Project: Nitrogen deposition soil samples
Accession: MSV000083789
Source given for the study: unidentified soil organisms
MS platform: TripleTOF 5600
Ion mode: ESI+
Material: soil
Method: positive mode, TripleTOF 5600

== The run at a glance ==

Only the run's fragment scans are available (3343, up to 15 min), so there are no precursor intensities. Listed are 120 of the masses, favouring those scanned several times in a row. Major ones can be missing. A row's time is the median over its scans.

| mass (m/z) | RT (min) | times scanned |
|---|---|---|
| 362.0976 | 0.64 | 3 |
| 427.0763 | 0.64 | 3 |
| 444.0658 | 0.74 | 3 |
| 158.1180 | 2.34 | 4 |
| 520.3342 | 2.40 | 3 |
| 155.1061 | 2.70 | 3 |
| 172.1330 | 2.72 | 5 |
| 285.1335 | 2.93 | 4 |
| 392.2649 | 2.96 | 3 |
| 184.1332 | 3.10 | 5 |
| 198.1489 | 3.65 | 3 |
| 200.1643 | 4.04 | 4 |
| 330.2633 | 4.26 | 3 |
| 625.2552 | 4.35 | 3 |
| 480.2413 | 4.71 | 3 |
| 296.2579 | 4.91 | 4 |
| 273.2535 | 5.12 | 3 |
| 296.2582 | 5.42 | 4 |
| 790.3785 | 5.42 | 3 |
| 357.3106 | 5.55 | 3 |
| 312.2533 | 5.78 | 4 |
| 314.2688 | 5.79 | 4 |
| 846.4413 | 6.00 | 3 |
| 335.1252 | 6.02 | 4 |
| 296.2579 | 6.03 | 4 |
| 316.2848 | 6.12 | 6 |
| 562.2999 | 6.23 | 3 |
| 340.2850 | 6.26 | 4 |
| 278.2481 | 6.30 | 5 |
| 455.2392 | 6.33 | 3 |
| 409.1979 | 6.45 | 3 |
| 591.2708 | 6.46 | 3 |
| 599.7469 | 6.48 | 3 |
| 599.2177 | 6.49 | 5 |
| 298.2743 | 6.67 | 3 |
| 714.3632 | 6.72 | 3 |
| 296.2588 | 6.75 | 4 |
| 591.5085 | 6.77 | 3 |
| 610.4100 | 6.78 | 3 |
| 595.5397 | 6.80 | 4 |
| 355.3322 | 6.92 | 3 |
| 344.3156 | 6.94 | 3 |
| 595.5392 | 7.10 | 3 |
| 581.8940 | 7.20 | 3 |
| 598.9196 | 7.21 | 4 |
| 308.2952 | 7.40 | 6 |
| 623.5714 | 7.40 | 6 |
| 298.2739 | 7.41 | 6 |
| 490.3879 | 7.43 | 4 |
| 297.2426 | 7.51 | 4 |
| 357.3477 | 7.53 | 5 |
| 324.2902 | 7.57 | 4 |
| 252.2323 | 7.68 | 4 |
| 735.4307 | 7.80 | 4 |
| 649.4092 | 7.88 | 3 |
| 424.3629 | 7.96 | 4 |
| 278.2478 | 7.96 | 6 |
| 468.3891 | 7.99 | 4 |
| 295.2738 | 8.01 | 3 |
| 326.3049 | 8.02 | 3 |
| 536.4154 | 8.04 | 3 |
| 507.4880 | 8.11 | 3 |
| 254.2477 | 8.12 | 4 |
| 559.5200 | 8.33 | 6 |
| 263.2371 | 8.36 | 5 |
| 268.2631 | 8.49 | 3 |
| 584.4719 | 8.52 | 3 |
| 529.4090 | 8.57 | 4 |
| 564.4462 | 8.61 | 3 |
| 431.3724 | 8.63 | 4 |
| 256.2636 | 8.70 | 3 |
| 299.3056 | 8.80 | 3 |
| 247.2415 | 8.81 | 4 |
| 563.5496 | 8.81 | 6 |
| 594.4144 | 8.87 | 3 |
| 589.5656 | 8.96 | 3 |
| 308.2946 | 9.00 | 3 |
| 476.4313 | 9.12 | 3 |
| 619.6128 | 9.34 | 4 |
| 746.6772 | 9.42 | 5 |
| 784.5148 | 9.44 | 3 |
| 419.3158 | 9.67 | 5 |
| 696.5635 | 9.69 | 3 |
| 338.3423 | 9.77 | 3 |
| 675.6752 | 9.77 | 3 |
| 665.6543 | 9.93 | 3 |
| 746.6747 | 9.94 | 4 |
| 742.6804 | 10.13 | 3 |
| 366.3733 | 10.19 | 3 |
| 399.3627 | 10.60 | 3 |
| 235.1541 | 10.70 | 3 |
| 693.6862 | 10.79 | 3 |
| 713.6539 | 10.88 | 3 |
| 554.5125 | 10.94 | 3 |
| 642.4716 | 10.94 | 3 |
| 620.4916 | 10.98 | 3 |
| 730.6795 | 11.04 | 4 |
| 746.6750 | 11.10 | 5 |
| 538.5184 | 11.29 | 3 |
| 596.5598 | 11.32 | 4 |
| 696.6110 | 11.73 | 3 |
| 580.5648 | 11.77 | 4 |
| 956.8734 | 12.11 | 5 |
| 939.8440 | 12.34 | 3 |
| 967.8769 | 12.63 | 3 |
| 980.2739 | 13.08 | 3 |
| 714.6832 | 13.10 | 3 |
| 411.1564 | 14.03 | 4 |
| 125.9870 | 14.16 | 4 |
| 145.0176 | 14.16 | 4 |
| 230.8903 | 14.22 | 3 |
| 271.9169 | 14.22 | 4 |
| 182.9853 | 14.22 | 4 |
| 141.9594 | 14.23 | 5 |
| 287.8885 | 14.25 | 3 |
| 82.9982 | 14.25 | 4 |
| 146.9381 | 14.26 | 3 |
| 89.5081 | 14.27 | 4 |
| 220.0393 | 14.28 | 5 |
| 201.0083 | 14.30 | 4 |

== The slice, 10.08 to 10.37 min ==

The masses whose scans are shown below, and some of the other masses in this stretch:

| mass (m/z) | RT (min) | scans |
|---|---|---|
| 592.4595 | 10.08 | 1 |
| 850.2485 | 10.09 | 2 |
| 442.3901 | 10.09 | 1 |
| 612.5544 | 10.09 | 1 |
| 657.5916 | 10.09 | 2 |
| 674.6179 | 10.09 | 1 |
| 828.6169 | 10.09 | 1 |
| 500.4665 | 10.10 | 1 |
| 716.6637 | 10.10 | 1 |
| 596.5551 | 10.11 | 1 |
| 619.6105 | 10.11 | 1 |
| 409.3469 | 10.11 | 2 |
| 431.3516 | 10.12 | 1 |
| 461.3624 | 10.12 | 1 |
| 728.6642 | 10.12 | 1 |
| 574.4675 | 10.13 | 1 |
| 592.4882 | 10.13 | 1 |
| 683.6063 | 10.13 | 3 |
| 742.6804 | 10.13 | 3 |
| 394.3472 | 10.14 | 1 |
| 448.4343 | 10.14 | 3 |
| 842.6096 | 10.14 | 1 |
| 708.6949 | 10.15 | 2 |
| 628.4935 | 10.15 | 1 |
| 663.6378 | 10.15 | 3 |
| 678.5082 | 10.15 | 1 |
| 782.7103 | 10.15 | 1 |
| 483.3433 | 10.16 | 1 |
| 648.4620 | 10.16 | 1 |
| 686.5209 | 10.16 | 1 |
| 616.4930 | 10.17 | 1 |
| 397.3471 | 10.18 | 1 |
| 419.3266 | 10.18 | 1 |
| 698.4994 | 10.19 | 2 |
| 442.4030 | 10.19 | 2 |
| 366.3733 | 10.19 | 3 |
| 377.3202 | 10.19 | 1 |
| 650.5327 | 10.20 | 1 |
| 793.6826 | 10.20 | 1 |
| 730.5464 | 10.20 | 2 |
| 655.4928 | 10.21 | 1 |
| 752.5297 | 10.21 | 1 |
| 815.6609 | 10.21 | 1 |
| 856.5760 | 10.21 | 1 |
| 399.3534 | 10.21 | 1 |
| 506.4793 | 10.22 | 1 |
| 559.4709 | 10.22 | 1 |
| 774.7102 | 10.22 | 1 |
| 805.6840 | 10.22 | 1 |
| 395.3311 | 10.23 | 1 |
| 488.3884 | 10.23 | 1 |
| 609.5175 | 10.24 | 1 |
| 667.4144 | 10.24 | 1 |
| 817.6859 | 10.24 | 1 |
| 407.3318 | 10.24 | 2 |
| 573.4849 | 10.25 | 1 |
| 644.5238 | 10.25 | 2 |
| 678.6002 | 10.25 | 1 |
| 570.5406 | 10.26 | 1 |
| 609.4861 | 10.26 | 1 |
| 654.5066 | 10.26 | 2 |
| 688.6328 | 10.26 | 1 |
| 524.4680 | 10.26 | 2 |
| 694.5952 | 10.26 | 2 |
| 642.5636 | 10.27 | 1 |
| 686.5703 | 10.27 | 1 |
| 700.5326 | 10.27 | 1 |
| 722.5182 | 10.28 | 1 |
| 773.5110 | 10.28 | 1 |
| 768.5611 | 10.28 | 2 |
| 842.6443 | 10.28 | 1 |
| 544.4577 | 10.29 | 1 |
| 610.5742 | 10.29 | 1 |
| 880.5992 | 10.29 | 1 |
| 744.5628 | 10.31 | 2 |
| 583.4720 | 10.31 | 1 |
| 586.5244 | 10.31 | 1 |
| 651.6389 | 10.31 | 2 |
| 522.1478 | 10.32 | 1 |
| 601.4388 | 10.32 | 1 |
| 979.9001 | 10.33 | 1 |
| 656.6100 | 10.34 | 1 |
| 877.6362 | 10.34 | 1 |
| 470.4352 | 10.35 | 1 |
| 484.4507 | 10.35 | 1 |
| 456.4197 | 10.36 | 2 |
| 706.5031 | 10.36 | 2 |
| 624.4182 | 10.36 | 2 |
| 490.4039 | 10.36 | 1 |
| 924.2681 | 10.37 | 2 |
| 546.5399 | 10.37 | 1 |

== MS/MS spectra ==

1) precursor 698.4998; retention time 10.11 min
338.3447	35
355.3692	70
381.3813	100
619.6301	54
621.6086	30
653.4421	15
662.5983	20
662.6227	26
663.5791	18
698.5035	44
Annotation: Best ion formula, uncertain: C42H68NO7+. A better scan would help confirm this. Much of the strong signal is not assigned to this ion.

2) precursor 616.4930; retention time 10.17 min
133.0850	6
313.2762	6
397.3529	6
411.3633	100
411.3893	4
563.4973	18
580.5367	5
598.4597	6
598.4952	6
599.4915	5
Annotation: Best ion formula, uncertain: C38H66NO5+. Another ion of the same compound would help confirm this. Estimated probability 0.71.
Peaks:
- m/z 411.3633 C29H47O+

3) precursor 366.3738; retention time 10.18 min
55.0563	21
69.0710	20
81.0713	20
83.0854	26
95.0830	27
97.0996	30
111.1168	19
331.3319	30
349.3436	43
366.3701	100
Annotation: Fragments with one fitting formula: 111.1168 C8H15+, 83.0854 C6H11+, 69.0710 C5H9+. No formula scored well. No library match.

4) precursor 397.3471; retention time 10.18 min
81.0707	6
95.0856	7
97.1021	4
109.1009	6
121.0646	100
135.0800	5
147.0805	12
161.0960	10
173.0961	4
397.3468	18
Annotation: Ion C28H45O+, likely [M+H]+ of C28H44O; structure open. Estimated probability 0.75.
Peaks:
- m/z 397.3468 C28H45O+ precursor
- m/z 173.0961 C12H13O+
- m/z 161.0960 C11H13O+
- m/z 147.0805 C10H11O+
- m/z 135.0800 C9H11O+
- m/z 121.0646 C8H9O+
- m/z 109.1009 C8H13+
- m/z 97.1021 C7H13+
- m/z 95.0856 C7H11+
- m/z 81.0707 C6H9+
Ranked candidates for C28H44O [M+H]+:
- CC(C)C(C)CCC(C)C1CCC2C3CCC4=CC(=O)C=CC4(C)C3CCC12C (in silico), p=0.10
- CCC(CCC(C)C1CCC2C1CCC1C2CCC2=CC(=O)C=CC21C)C(C)C, p=0.06
- other, p=0.84

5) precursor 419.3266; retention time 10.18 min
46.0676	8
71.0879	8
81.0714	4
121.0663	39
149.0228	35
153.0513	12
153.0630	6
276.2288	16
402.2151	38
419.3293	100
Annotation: Appears at about the same time as scan 4, and together they fit one molecule, C28H44O, as [M+H]+ there and [M+Na]+ here. That would make the ion C28H44NaO+.

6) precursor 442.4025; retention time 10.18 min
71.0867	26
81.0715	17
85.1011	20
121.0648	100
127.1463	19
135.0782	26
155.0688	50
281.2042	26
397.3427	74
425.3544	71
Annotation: Fragments with one fitting formula: 85.1011 C6H13+, 71.0867 C5H11+. No formula scored well. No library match.

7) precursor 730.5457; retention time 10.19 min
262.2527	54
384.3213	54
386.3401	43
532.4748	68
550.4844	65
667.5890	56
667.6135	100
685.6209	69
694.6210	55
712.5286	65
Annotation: Best ion formula, uncertain: C40H76NO10+. A better scan would help confirm this.

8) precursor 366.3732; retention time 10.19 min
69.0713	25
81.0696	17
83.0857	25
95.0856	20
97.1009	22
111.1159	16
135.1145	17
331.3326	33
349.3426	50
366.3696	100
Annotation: Fragments with one fitting formula: 111.1159 C8H15+, 97.1009 C7H13+, 95.0856 C7H11+, 83.0857 C6H11+, 81.0696 C6H9+. No formula scored well. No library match.

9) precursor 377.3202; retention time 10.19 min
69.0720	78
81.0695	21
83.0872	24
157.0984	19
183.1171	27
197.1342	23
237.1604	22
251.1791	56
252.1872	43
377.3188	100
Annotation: Ion formula C28H41+; adduct and structure open. A better scan would help confirm this.

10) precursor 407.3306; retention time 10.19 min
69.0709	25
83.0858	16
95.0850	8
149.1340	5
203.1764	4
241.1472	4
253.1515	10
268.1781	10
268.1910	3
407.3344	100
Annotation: Fragments with one fitting formula: 95.0850 C7H11+, 83.0858 C6H11+, 69.0709 C5H9+. No formula scored well. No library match.

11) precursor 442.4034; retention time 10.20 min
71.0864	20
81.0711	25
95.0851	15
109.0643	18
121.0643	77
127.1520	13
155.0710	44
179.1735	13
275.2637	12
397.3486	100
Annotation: Fragments with one fitting formula: 155.0710 C8H11O3+, 95.0851 C7H11+, 81.0711 C6H9+, 71.0864 C5H11+. No formula scored well. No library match.

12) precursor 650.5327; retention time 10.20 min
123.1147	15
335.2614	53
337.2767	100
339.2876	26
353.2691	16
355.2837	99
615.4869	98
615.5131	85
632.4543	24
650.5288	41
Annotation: Best ion formula, uncertain: C39H72NO6+. Estimated probability 0.75.
Peaks:
- m/z 650.5288 C39H72NO6+ precursor
- m/z 355.2837 C21H39O4+
- m/z 353.2691 C21H37O4+
- m/z 339.2876 C21H39O3+
- m/z 337.2767 C24H35N+•
- m/z 335.2614 C24H33N+•

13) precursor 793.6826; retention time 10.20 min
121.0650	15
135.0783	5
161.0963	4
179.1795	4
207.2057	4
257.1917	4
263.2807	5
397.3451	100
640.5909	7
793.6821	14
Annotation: Elutes with scan 4, and together they fit one molecule, C28H44O, as [M+H]+ there and [2M+H]+ here. That would make the ion C56H89O2+.
Peaks:
- m/z 793.6821 C56H89O2+ precursor
- m/z 397.3451 C28H45O+
- m/z 257.1917 C18H25O+
- m/z 179.1795 C13H23+
- m/z 121.0650 C8H9O+

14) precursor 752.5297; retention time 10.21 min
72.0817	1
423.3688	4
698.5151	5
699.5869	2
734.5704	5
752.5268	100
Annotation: Best ion formula, uncertain: C40H75NNaO10+. Another ion of the same compound would help confirm this. Estimated probability 0.85.
Peaks:
- m/z 752.5268 C40H75NNaO10+ precursor
- m/z 698.5151 C37H73NNaO9+ loss of C3H2O
- m/z 72.0817 C4H10N+

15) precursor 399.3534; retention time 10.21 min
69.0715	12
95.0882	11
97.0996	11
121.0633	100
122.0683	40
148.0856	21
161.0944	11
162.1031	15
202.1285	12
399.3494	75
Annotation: Best ion formula, uncertain: C28H45O+. The selected precursor is its M+2 isotope peak.

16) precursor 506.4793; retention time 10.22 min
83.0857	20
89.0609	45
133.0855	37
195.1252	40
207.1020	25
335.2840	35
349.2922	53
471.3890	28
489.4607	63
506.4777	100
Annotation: Fragments with one fitting formula: 89.0609 C4H9O2+, 83.0857 C6H11+. Possible markers: 89.0609 (polyethylene glycol unit). No formula scored well. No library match.

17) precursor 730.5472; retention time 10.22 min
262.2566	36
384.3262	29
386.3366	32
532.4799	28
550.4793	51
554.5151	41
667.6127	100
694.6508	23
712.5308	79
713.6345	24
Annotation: Best ion formula, uncertain: C40H76NO10+. A better scan would help confirm this.

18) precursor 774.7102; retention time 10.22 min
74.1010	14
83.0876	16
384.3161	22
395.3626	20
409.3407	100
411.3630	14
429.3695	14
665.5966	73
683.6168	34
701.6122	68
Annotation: No formula scored well. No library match.

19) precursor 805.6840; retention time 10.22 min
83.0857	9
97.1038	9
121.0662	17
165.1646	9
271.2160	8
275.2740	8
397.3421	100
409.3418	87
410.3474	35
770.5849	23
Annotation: Fragments with one fitting formula: 165.1646 C12H21+, 83.0857 C6H11+. No formula scored well. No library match.

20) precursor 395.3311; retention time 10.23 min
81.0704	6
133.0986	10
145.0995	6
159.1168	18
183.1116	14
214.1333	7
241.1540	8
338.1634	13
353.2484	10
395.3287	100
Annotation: Fragments with one fitting formula: 159.1168 C12H15+, 81.0704 C6H9+. No formula scored well. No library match.

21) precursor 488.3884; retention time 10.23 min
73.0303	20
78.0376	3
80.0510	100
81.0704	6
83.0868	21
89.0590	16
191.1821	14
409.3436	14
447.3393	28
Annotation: Fragments with one fitting formula: 89.0590 C4H9O2+, 81.0704 C6H9+. Possible markers: 89.0590 (polyethylene glycol unit). No formula scored well. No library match.

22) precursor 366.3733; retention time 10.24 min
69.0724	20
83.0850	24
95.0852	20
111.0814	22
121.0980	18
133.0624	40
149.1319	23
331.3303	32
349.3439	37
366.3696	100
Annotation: Fragments with one fitting formula: 111.0814 C7H11O+, 95.0852 C7H11+, 83.0850 C6H11+. No formula scored well. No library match.

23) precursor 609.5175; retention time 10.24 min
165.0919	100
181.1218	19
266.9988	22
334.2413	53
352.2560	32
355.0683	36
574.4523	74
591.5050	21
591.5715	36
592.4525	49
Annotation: Precursor loses H2O to 591.5050. No formula scored well. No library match.

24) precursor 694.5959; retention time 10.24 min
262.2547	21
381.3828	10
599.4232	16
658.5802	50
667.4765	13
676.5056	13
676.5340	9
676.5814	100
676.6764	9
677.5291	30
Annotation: Best ion formula, uncertain: C42H80NO6+.

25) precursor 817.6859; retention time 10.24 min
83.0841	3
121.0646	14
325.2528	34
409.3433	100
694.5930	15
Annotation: Ion formula C58H89O2+; adduct and structure open. A better scan would help confirm this.

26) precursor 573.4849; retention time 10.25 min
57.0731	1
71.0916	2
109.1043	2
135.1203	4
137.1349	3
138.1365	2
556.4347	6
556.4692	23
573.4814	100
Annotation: Ion formula C35H66NaO4+; adduct and structure open. Another ion of the same compound would help confirm this.

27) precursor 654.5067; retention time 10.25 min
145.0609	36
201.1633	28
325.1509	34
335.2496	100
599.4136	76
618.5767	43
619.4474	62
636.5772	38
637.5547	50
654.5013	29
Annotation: Best ion formula, uncertain: C41H68NO5+. A better scan would help confirm this. Much of the strong signal is not assigned to this ion.

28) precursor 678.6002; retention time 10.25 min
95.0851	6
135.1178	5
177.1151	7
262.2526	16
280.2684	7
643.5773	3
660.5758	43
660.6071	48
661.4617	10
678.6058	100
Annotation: Best ion formula, uncertain: C42H80NO5+. A better scan would help confirm this.

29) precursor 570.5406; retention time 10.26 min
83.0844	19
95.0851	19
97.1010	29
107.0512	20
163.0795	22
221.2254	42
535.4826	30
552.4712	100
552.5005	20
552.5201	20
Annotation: Fragments with one fitting formula: 97.1010 C7H13+, 95.0851 C7H11+. No formula scored well. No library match.

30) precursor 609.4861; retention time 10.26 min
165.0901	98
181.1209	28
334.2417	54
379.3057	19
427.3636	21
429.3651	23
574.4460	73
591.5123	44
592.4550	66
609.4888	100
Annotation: Best ion formula, uncertain: C40H65O4+. A better scan would help confirm this.

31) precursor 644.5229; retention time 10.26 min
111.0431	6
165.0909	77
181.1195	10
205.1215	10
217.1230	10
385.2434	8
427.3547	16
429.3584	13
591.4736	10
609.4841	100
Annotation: Ion C40H70NO5+, likely [M+NH4]+ of C40H66O5; structure open. Estimated probability 0.86.
Peaks:
- m/z 609.4841 C40H65O4+ loss of H2O + NH3
- m/z 429.3584 C25H49O5+
- m/z 427.3547 C29H47O2+
- m/z 217.1230 C14H17O2+
- m/z 205.1215 C13H17O2+
- m/z 165.0909 C10H13O2+
- m/z 111.0431 C6H7O2+

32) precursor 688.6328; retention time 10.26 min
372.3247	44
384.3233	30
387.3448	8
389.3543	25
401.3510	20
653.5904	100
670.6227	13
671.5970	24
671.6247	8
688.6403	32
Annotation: Precursor loses H2O to 670.6227. Ranked ion formulas (unconfirmed): C43H82N3O3+ 0.12. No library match.

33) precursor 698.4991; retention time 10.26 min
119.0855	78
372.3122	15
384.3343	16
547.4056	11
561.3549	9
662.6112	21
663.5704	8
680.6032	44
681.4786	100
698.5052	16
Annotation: Best ion formula, uncertain: C42H68NO7+. A better scan would help confirm this.

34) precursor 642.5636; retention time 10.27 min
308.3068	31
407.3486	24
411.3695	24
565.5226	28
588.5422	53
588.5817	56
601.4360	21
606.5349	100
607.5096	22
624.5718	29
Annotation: Best ion formula, uncertain: C38H76NO6+. A better scan would help confirm this.

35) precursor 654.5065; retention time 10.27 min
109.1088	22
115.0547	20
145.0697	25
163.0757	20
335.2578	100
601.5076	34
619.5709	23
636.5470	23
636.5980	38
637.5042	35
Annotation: Best ion formula, uncertain: C41H68NO5+. A better scan would help confirm this. Estimated probability 0.82.
Peaks:
- m/z 637.5042 C41H67NO4+•
- m/z 601.5076 C38H67NO4+•
- m/z 335.2578 C21H35O3+
- m/z 163.0757 C10H11O2+
- m/z 115.0547 C9H7+

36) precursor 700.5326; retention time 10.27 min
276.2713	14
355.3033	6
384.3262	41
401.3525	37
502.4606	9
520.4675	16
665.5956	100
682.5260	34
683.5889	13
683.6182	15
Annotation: Best ion formula, uncertain: C39H74NO9+.

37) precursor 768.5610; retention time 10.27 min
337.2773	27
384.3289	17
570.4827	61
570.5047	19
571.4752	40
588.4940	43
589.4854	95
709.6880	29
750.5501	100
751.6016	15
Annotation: Tentatively the lipid HexCer 37:4;O4 (C43H77NO10, [M+H]+). Estimated probability 0.58.
Peaks:
- m/z 750.5501 C43H76NO9+ loss of H2O
- m/z 589.4854 C37H65O5+ loss of C6H13NO5
- m/z 570.5047 C41H64N+
- m/z 384.3289 C26H42NO+
- m/z 337.2773 C24H35N+•

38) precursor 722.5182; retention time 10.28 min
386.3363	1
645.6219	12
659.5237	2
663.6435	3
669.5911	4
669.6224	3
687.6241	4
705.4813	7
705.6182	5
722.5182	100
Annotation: Best ion formula, uncertain: C39H73NNaO9+. Another ion of the same compound would help confirm this.

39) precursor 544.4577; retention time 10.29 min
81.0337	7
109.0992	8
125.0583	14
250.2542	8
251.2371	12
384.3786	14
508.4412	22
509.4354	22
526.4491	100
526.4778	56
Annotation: Best ion formula, uncertain: C31H62NO6+.

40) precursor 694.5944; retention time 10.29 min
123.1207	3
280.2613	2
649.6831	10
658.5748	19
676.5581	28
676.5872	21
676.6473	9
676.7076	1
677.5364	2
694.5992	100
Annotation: Best ion formula, uncertain: C42H80NO6+. A better scan would help confirm this.

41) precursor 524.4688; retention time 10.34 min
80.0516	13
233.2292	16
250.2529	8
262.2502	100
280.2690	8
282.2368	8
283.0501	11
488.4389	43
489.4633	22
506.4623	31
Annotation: Ion formula C32H62NO4+; adduct and structure open. A better scan would help confirm this. Much of the strong signal is not assigned to this ion.

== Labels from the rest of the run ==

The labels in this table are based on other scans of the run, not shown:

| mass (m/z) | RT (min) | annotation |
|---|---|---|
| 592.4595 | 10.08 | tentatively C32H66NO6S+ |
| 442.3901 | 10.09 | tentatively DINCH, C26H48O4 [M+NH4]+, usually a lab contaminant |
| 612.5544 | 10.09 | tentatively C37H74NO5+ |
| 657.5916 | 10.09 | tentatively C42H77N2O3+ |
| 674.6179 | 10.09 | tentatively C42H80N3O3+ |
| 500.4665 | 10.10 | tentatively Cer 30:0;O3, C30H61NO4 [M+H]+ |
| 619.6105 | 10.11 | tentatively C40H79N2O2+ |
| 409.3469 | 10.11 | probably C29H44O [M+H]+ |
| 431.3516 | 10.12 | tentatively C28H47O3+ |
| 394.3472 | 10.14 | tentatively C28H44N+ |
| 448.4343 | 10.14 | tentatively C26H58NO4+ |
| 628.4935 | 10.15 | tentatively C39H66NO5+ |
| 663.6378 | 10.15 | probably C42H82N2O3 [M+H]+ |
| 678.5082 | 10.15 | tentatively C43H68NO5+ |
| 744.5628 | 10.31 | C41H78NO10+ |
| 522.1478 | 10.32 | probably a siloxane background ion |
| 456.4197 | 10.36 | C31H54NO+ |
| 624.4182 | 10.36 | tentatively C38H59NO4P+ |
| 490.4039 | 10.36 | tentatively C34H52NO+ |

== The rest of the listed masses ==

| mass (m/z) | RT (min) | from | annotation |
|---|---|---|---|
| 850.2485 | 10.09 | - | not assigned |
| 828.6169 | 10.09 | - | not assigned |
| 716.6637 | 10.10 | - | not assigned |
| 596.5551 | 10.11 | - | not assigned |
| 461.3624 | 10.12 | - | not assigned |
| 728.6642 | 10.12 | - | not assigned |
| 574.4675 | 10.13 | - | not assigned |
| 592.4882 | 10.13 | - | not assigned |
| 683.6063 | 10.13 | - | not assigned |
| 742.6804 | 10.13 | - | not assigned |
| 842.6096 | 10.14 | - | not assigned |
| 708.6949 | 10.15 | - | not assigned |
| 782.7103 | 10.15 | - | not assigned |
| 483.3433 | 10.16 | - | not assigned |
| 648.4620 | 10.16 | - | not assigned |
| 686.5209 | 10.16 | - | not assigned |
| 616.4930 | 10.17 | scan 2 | tentatively C38H66NO5+ |
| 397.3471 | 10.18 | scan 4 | probably C28H44O [M+H]+ |
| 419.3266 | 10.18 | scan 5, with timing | probably [M+Na]+ of the molecule that gives 397.3471 (C28H44O) |
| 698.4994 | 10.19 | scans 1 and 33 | tentatively C42H68NO7+ (the spectrum may be mixed) |
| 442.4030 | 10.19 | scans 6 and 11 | not assigned |
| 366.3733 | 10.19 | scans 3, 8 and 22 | not assigned |
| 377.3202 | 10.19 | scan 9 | probably C28H41+ |
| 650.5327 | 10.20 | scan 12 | tentatively C39H72NO6+ |
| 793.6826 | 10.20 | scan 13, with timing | probably [2M+H]+ of the molecule that gives 397.3471 (C28H44O) |
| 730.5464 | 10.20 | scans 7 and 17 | tentatively C40H76NO10+ |
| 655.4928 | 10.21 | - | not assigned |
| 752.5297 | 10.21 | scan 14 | tentatively C40H75NNaO10+ |
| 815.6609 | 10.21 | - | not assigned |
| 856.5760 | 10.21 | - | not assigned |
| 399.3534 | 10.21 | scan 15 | perhaps an isotope peak of C28H45O+ |
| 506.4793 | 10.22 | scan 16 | not assigned |
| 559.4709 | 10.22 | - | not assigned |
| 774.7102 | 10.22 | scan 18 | not assigned |
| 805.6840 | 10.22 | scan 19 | not assigned |
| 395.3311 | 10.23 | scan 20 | not assigned |
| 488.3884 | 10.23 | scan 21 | not assigned |
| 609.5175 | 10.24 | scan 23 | not assigned |
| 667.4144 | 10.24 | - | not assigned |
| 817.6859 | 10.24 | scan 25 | probably C58H89O2+ |
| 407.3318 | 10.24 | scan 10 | not assigned |
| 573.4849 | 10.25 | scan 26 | probably C35H66NaO4+ |
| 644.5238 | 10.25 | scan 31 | probably C40H66O5 [M+NH4]+ |
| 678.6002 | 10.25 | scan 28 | tentatively C42H80NO5+ |
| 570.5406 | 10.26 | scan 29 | not assigned |
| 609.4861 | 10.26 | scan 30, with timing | probably [M+H-H2O]+ of the molecule that gives 644.5238 (C40H66O5) |
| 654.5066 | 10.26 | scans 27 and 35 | tentatively C41H68NO5+ (the spectrum may be mixed) |
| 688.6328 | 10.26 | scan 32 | not assigned |
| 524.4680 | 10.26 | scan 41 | probably C32H62NO4+ (the spectrum may be mixed) |
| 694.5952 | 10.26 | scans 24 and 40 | tentatively C42H80NO6+ |
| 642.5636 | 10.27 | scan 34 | tentatively C38H76NO6+ |
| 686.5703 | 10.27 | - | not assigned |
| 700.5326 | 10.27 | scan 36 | tentatively C39H74NO9+ |
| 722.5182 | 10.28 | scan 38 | tentatively C39H73NNaO9+ |
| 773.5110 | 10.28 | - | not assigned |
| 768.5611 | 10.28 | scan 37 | tentatively HexCer 37:4;O4, C43H77NO10 [M+H]+ |
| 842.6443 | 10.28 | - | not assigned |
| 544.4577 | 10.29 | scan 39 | tentatively C31H62NO6+ |
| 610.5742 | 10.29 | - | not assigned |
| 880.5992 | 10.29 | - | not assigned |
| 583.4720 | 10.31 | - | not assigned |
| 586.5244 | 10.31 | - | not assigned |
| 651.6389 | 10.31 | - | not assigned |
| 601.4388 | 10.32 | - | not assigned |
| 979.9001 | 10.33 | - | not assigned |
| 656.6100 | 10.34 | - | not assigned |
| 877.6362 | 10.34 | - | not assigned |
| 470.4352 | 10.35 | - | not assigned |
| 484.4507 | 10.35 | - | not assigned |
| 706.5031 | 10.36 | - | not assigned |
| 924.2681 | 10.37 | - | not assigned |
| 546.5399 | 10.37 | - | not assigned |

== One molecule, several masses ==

- At 10.18 min, 3 masses probably come from one molecule, C28H44O: 397.3471 [M+H]+, 419.3266 [M+Na]+ and 793.6826 [2M+H]+.
- At 10.25 min, 2 masses probably come from one molecule, C40H66O5: 644.5238 [M+NH4]+ and 609.4861 [M+H-H2O]+.